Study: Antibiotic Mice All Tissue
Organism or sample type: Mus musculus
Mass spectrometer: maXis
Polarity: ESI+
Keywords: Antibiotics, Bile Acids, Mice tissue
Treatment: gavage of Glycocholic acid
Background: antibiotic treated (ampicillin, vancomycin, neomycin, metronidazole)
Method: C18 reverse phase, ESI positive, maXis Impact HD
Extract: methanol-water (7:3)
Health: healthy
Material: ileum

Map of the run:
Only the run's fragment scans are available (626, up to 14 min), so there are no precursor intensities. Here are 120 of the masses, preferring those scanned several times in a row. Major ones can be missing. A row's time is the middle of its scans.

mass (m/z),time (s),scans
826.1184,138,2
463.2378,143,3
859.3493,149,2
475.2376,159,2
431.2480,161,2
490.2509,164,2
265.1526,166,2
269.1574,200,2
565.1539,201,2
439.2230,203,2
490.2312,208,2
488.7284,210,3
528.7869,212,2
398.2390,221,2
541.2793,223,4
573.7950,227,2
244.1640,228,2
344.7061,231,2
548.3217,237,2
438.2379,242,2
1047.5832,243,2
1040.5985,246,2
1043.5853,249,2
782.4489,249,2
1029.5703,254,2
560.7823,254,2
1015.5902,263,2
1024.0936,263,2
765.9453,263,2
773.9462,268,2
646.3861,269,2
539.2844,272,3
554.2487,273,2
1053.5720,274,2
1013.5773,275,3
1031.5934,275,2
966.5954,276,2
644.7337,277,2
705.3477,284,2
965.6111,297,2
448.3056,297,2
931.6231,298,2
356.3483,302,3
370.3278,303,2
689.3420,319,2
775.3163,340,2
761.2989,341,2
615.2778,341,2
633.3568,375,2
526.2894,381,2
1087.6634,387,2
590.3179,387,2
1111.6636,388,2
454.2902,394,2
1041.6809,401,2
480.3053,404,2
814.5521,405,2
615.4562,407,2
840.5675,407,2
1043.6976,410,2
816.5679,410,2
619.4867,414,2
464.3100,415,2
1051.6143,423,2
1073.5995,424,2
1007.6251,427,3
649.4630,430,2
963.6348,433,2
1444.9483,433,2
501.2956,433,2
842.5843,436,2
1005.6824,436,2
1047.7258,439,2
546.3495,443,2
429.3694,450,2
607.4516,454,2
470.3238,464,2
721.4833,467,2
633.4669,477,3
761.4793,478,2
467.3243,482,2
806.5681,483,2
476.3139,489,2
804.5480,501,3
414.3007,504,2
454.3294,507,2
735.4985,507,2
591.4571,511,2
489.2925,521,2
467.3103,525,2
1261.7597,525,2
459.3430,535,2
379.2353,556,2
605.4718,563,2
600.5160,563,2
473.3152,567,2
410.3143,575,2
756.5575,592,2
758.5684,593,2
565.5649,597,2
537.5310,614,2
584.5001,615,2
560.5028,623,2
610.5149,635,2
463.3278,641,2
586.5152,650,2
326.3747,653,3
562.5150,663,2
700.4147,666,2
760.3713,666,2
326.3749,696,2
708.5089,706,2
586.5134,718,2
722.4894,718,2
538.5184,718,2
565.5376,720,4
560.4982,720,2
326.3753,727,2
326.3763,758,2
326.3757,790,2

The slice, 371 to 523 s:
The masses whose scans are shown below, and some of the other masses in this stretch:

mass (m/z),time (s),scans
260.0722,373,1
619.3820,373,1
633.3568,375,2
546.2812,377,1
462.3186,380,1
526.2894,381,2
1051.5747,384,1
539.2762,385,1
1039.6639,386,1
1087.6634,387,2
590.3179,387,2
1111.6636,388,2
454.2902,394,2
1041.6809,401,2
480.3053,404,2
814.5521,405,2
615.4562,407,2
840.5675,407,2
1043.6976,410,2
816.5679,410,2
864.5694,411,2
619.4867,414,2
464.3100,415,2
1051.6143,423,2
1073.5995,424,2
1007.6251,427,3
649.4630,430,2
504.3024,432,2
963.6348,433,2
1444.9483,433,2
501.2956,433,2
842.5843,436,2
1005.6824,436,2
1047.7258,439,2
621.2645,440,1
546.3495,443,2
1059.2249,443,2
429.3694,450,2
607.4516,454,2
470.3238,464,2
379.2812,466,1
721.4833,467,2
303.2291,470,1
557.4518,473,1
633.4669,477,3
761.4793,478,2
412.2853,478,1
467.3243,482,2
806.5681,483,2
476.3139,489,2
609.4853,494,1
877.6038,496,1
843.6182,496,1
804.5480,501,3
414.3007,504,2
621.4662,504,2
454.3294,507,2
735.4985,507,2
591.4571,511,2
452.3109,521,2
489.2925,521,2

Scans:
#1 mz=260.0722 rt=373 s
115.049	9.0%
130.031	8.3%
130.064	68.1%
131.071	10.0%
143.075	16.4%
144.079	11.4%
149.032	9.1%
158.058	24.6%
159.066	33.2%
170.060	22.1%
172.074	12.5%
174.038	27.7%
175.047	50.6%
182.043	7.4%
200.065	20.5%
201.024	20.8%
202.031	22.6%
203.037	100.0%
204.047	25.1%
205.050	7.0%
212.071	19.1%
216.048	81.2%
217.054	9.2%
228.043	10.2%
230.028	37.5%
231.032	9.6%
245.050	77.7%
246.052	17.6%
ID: C14H14NO2S+; most likely C14H13NO2S as [M+H]+. No structure assigned.
Assigned peaks:
- 130.031 C5H8NOS+
- 130.064 C9H8N+
- 144.079 C10H10N+
- 158.058 C10H8NO+
- 170.060 C11H8NO+ (loss of C3H6OS)
- 172.074 C11H10NO+ (loss of C3H4OS)
- 174.038 C10H8NS+ (loss of C4H6O2)
- 202.031 C11H8NOS+ (loss of C3H6O)
- 204.047 C11H10NOS+ (loss of C3H4O)
- 212.071 C13H10NO2+ (loss of CH4S)
- 216.048 C12H10NOS+ (loss of C2H4O)
- 230.028 C12H8NO2S+ (loss of C2H6)

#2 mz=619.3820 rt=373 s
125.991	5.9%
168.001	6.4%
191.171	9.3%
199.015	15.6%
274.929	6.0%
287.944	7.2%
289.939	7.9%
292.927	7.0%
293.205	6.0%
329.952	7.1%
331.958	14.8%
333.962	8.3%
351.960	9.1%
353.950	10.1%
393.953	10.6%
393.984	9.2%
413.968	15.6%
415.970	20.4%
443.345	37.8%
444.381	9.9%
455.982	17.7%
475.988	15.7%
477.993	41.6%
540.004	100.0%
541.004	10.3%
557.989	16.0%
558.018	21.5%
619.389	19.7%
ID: The ion is C33H56NaO9+. Another ion of the same compound would help confirm this. Some main peaks are unassigned, so the spectrum may be mixed.

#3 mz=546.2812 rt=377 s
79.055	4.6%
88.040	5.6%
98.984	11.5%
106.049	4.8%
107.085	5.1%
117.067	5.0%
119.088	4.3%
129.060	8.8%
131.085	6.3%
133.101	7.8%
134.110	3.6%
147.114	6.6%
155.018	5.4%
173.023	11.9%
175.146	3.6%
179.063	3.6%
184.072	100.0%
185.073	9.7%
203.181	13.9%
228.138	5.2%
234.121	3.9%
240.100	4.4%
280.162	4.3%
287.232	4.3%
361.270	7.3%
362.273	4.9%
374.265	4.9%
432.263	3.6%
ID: Tentative composition C26H45NO9P+. A better scan would help confirm this.
Assigned peaks:
- 79.055 C6H7+
- 88.040 C3H6NO2+
- 98.984 H4O4P+
- 106.049 C3H8NO3+
- 107.085 C8H11+
- 131.085 C10H11+
- 133.101 C10H13+
- 184.072 C5H15NO4P+
- 228.138 C15H18NO+
- 361.270 C23H37O3+

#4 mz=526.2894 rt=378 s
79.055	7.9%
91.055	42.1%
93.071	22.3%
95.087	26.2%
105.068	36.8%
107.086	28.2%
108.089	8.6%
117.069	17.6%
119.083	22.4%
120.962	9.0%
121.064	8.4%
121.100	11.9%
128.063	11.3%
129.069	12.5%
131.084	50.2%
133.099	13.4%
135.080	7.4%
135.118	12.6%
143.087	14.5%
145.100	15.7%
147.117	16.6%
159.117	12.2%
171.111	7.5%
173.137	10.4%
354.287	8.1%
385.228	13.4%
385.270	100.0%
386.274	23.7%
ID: Lipid: LPE 22:6 (C27H44NO7P, [M+H]+). Double-bond position and branching are not determined.
Assigned peaks:
- 79.055 C6H7+
- 91.055 C7H7+
- 93.071 C7H9+
- 95.087 C7H11+
- 105.068 C8H9+
- 107.086 C8H11+
- 117.069 C9H9+
- 121.064 C8H9O+
- 121.100 C9H13+
- 129.069 C10H9+
- 131.084 C10H11+
- 133.099 C10H13+
- 135.080 C9H11O+
- 135.118 C10H15+
- 143.087 C11H11+
- 145.100 C11H13+
- 147.117 C11H15+
- 159.117 C12H15+

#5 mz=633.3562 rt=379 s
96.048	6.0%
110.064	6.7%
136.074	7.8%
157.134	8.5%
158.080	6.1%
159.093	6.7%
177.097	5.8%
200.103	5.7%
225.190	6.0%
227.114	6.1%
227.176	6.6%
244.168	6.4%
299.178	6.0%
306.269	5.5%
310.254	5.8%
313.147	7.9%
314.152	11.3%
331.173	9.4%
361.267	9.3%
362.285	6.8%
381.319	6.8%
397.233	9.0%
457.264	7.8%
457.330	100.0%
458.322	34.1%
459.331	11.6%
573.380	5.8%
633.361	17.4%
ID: Tentative composition C33H54NaO10+. A better scan would help confirm this.
Assigned peaks:
- 227.114 C8H19O7+
- 313.147 C12H25O9+
- 361.267 C21H38NaO3+
- 397.233 C23H34NaO4+
- 633.361 C33H54NaO10+ (precursor)

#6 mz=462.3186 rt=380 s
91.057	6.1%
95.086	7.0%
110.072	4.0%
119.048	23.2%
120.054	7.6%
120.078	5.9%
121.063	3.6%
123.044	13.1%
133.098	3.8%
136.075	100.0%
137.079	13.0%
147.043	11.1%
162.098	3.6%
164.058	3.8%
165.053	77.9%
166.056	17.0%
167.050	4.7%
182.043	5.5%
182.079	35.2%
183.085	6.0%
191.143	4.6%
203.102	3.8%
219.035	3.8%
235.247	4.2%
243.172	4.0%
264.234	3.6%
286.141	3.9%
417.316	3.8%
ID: C27H44NO5+; most likely C27H43NO5 as [M+H]+. No structure assigned. Likely class: Carboxylic acids and derivatives.
Assigned peaks:
- 95.086 C7H11+
- 119.048 C8H7O+
- 123.044 C7H7O2+
- 136.075 C8H10NO+
- 147.043 C9H7O2+
- 165.053 C9H9O3+
- 167.050 C12H7O+
- 182.043 C8H8NO4+
- 182.079 C9H12NO3+
- 191.143 C13H19O+

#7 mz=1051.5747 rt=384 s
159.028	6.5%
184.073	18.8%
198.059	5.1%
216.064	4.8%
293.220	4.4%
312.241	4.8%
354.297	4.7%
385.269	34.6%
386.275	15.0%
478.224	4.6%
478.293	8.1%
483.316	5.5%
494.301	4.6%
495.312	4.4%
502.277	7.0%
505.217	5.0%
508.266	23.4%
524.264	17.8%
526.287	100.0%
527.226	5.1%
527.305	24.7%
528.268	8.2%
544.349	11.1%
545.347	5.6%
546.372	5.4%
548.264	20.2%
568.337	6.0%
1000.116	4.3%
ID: Elutes with scan 4, and together they fit one molecule, C27H44NO7P, as [M+H]+ there and [2M+H]+ here. That would make the ion C54H89N2O14P2+.

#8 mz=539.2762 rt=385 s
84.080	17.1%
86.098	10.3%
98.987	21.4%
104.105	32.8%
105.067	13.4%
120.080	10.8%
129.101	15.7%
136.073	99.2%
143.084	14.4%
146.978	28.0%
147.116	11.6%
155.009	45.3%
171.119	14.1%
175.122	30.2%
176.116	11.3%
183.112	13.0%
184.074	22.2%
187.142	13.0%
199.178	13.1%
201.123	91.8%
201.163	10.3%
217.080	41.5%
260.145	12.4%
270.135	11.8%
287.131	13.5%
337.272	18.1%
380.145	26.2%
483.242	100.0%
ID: Tentative composition C22H40N6NaO8+. The call may need more than this one scan.
Assigned peaks:
- 84.080 C5H10N+
- 120.080 C8H10N+
- 129.101 C6H13N2O+
- 136.073 C6H11NNaO+
- 146.978 C4N2NaO3+
- 147.116 C11H15+
- 175.122 C11H15N2+
- 176.116 C8H15N3Na+
- 183.112 C9H15N2O2+
- 187.142 C9H19N2O2+

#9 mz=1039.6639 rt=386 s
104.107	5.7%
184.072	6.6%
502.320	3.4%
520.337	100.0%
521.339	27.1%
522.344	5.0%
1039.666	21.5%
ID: Tentative composition C52H101N2O14P2+. A better scan would help confirm this. Some main peaks are unassigned, so the spectrum may be mixed.

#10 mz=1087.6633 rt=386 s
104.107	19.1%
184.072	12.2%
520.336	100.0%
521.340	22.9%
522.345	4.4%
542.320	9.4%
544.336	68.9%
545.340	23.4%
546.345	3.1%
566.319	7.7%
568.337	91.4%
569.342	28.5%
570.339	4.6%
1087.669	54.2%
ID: The ion is C56H101N2O14P2+. A better scan would help confirm this. Some main peaks are unassigned, so the spectrum may be mixed.

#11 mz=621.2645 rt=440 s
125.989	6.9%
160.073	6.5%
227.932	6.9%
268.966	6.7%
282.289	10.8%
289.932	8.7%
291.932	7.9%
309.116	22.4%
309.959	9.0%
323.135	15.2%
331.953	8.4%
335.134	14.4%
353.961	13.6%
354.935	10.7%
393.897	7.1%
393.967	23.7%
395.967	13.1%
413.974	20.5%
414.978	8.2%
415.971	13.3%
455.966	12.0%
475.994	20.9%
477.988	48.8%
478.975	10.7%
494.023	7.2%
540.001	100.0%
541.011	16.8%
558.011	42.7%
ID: Tentative composition C34H38N4NaO6+. Another ion of the same compound would help confirm this. Some main peaks are unassigned, so the spectrum may be mixed.

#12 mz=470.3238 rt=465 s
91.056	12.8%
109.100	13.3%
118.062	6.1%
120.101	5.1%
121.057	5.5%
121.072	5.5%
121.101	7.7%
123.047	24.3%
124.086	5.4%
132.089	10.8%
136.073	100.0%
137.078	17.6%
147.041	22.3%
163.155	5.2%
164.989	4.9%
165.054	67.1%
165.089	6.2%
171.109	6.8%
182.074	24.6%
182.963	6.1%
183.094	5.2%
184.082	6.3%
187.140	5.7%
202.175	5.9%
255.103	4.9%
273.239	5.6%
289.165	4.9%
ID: The ion is C29H44NO4+. Likely class: Carboxylic acids and derivatives.
Assigned peaks:
- 109.100 C8H13+
- 120.101 C5H14NO2+
- 121.101 C9H13+
- 165.054 C9H9O3+
- 165.089 C10H13O2+
- 273.239 C16H33O3+

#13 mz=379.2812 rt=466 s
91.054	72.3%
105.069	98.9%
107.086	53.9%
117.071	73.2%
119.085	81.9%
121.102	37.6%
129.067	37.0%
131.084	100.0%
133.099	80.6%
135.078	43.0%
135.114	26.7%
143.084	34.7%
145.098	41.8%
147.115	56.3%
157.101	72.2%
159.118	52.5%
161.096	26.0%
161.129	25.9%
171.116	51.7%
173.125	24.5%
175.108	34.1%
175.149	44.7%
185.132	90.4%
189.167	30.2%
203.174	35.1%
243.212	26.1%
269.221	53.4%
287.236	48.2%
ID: C23H39O4+; most likely C23H38O4 as [M+H]+. No structure assigned. Likely class: Glycerolipids.
Assigned peaks:
- 91.054 C7H7+
- 105.069 C8H9+
- 107.086 C8H11+
- 117.071 C9H9+
- 119.085 C9H11+
- 121.102 C9H13+
- 131.084 C10H11+
- 143.084 C11H11+
- 147.115 C11H15+
- 157.101 C12H13+
- 161.096 C11H13O+
- 171.116 C13H15+
- 185.132 C14H17+
- 243.212 C18H27+
- 287.236 C20H31O+ (loss of C3H8O3)

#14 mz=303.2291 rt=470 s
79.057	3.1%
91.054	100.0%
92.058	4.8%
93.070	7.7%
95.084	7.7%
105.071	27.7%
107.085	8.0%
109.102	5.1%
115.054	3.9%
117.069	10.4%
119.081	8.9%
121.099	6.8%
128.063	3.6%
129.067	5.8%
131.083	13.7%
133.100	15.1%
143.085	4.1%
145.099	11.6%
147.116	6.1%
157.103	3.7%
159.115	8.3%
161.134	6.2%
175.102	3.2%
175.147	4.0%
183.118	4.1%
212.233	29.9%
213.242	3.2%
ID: The ion is C20H31O2+.
Assigned peaks:
- 91.054 C7H7+
- 93.070 C7H9+
- 95.084 C7H11+
- 105.071 C8H9+
- 107.085 C8H11+
- 109.102 C8H13+
- 117.069 C9H9+
- 121.099 C9H13+
- 133.100 C10H13+
- 143.085 C11H11+
- 147.116 C11H15+
- 159.115 C12H15+

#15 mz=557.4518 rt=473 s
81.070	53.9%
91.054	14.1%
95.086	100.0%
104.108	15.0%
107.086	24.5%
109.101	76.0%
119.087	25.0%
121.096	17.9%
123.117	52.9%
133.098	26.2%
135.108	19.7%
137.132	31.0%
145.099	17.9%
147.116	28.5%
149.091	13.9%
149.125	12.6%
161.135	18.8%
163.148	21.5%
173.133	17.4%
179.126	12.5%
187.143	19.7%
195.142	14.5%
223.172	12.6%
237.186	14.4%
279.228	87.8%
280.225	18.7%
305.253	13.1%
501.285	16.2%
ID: The ion is C36H61O4+. Likely class: Fatty Acyls.
Assigned peaks:
- 81.070 C6H9+
- 91.054 C7H7+
- 95.086 C7H11+
- 107.086 C8H11+
- 109.101 C8H13+
- 123.117 C9H15+
- 137.132 C10H17+
- 145.099 C11H13+
- 147.116 C11H15+
- 163.148 C12H19+
- 173.133 C13H17+
- 179.126 C8H19O4+
- 237.186 C15H25O2+
- 279.228 C18H31O2+

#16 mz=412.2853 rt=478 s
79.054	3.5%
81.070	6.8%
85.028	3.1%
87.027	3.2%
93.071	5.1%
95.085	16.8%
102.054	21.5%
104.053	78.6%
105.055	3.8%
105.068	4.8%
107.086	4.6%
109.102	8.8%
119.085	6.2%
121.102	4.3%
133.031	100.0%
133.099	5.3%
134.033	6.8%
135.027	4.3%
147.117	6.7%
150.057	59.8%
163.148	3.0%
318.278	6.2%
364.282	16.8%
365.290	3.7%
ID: FA 18:2 amide of methionine, C23H41NO3S, [M+H]+ (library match). Belongs to N-acyl amide.
Assigned peaks:
- 79.054 C6H7+
- 81.070 C6H9+
- 87.027 C4H7S+
- 95.085 C7H11+
- 102.054 C4H8NO2+
- 104.053 C4H10NS+
- 107.086 C8H11+
- 109.102 C8H13+
- 119.085 C9H11+
- 133.031 C5H9O2S+
- 133.099 C10H13+
- 135.027 C8H7S+
- 147.117 C11H15+
- 150.057 C5H12NO2S+
- 163.148 C12H19+
- 364.282 C22H38NO3+ (loss of CH4S)

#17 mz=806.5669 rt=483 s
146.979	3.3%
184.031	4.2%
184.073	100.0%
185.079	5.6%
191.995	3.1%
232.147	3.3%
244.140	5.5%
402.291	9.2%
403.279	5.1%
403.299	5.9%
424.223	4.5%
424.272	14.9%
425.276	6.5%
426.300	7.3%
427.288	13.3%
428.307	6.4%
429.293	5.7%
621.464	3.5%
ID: C46H81NO8P+; most likely C46H80NO8P as [M+H]+. No structure assigned. Likely class: Glycerophospholipids.
Assigned peaks:
- 184.073 C5H15NO4P+
- 403.279 C25H39O4+

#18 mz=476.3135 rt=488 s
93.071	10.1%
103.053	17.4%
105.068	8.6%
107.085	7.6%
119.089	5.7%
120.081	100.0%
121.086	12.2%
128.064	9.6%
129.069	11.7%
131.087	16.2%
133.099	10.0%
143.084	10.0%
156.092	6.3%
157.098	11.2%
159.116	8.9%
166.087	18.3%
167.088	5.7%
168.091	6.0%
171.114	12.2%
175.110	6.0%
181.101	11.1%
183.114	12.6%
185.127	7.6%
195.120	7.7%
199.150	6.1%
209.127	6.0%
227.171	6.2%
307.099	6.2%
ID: [M+H]+ of C31H41NO3. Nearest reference: FA 22:6 amide of phenylalanine; the fit is partial. (N-acyl amide).
Assigned peaks:
- 103.053 C8H7+
- 105.068 C8H9+
- 107.085 C8H11+
- 120.081 C8H10N+
- 129.069 C10H9+
- 131.087 C10H11+
- 133.099 C10H13+
- 143.084 C11H11+
- 159.116 C12H15+
- 166.087 C9H12NO2+
- 181.101 C14H13+
- 183.114 C14H15+

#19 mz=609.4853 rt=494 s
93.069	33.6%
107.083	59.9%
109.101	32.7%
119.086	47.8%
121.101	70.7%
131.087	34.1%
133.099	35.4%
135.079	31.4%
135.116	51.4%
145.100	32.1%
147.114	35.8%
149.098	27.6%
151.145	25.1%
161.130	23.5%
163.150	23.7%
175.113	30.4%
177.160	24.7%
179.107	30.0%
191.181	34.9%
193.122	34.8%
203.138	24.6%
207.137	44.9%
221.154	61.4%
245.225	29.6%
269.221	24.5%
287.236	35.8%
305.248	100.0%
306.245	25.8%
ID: The ion is C40H65O4+.
Assigned peaks:
- 93.069 C7H9+
- 107.083 C8H11+
- 109.101 C8H13+
- 119.086 C9H11+
- 121.101 C9H13+
- 135.079 C9H11O+
- 135.116 C10H15+
- 145.100 C11H13+
- 161.130 C12H17+
- 175.113 C12H15O+
- 179.107 C11H15O2+
- 193.122 C12H17O2+
- 207.137 C13H19O2+
- 221.154 C14H21O2+
- 245.225 C18H29+
- 287.236 C20H31O+
- 305.248 C20H33O2+

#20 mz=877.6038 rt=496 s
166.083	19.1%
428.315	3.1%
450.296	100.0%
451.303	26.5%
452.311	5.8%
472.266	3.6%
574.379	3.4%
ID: Tentative composition C54H82N2NaO6+. Another ion of the same compound would help confirm this.
Assigned peaks:
- 166.083 C7H13NNaO2+

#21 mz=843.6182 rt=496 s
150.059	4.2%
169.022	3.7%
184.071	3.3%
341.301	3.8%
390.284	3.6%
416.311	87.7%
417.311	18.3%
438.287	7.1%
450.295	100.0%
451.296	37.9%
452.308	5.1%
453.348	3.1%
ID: Tentative composition C46H88N2O9P+.

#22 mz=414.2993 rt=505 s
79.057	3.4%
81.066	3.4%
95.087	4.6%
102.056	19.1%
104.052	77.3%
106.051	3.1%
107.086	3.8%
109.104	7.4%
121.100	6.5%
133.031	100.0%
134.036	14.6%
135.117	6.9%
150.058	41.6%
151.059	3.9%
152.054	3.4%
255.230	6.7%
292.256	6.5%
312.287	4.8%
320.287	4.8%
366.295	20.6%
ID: C23H44NO3S+; most likely C23H43NO3S as [M+H]+. No structure assigned. Likely class: Carboxylic acids and derivatives.
Assigned peaks:
- 95.087 C7H11+
- 102.056 C4H8NO2+
- 104.052 C4H10NS+
- 121.100 C9H13+
- 133.031 C5H9O2S+
- 135.117 C10H15+
- 150.058 C5H12NO2S+
- 255.230 C16H31O2+
- 312.287 C19H38NO2+

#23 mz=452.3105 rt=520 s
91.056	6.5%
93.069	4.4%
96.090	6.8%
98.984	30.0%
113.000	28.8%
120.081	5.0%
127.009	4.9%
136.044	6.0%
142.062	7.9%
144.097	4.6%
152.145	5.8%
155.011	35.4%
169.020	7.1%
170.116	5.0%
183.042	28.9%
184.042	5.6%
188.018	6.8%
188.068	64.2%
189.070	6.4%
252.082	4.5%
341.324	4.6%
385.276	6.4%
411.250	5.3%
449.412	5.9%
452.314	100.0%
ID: C27H43NNaO3+; most likely C27H43NO3 as [M+Na]+. No structure assigned. Likely class: Carboxylic acids and derivatives. Another ion of the same compound would help confirm this.
Assigned peaks:
- 93.069 C7H9+
- 120.081 C8H10N+
- 142.062 C8H9NNa+
- 452.314 C27H43NNaO3+ (precursor)

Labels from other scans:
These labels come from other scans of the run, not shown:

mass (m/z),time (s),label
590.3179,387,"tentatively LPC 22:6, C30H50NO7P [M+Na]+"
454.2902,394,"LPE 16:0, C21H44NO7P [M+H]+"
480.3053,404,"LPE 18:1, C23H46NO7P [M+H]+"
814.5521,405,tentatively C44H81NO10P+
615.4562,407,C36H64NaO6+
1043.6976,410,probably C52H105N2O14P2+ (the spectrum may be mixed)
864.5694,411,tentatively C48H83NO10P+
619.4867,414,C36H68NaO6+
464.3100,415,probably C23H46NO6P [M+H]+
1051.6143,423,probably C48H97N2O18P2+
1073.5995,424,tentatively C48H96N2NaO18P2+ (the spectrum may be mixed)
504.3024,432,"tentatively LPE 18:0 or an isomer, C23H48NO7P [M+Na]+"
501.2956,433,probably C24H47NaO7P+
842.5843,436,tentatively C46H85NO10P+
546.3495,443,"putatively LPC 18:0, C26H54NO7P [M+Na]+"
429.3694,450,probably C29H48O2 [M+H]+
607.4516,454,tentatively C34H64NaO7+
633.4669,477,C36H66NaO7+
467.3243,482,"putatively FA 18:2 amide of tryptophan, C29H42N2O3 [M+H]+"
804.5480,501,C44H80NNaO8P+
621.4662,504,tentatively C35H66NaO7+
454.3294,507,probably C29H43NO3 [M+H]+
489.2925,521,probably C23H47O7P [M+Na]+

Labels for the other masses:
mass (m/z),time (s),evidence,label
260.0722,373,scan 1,probably C14H13NO2S [M+H]+
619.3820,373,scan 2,probably C33H56NaO9+ (the spectrum may be mixed)
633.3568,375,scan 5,tentatively C33H54NaO10+
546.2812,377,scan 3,tentatively C26H45NO9P+
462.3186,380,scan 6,probably C27H43NO5 [M+H]+
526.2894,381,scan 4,"LPE 22:6, C27H44NO7P [M+H]+"
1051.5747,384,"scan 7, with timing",probably [2M+H]+ of the molecule that gives 526.2894 (LPE 22:6)
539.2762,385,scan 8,tentatively C22H40N6NaO8+
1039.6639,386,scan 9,tentatively C52H101N2O14P2+ (the spectrum may be mixed)
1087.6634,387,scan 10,probably C56H101N2O14P2+ (the spectrum may be mixed)
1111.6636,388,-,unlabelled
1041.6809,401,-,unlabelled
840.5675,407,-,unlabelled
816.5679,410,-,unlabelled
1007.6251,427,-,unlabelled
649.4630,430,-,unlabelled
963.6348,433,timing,probably [2M+H]+ of the molecule that gives 504.3024 (tentatively LPE 18:0 or an isomer)
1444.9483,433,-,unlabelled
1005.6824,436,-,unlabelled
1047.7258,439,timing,probably [2M+H]+ of the molecule that gives 546.3495 (putatively LPC 18:0)
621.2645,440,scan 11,tentatively C34H38N4NaO6+ (the spectrum may be mixed)
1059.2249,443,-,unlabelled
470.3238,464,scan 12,C29H44NO4+
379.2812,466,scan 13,probably C23H38O4 [M+H]+
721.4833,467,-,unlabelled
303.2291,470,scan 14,C20H31O2+
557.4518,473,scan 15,C36H61O4+
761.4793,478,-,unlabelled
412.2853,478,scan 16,"putatively FA 18:2 amide of methionine, C23H41NO3S [M+H]+"
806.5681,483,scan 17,probably C46H80NO8P [M+H]+
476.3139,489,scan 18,"tentatively FA 22:6 amide of phenylalanine or an isomer, C31H41NO3 [M+H]+"
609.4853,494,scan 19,C40H65O4+
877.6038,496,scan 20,tentatively C54H82N2NaO6+
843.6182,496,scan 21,tentatively C46H88N2O9P+
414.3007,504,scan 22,probably C23H43NO3S [M+H]+
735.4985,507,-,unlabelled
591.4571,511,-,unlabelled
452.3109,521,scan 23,probably C27H43NO3 [M+Na]+

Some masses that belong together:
- At 381 s, 2 masses probably come from one molecule, LPE 22:6 (C27H44NO7P): 526.2894 [M+H]+ and 1051.5747 [2M+H]+.
- At 432 s, 2 masses probably come from one molecule, tentatively LPE 18:0 or an isomer (C23H48NO7P): 504.3024 [M+Na]+ and 963.6348 [2M+H]+.
- At 443 s, 2 masses probably come from one molecule, putatively LPC 18:0 (C26H54NO7P): 546.3495 [M+Na]+ and 1047.7258 [2M+H]+.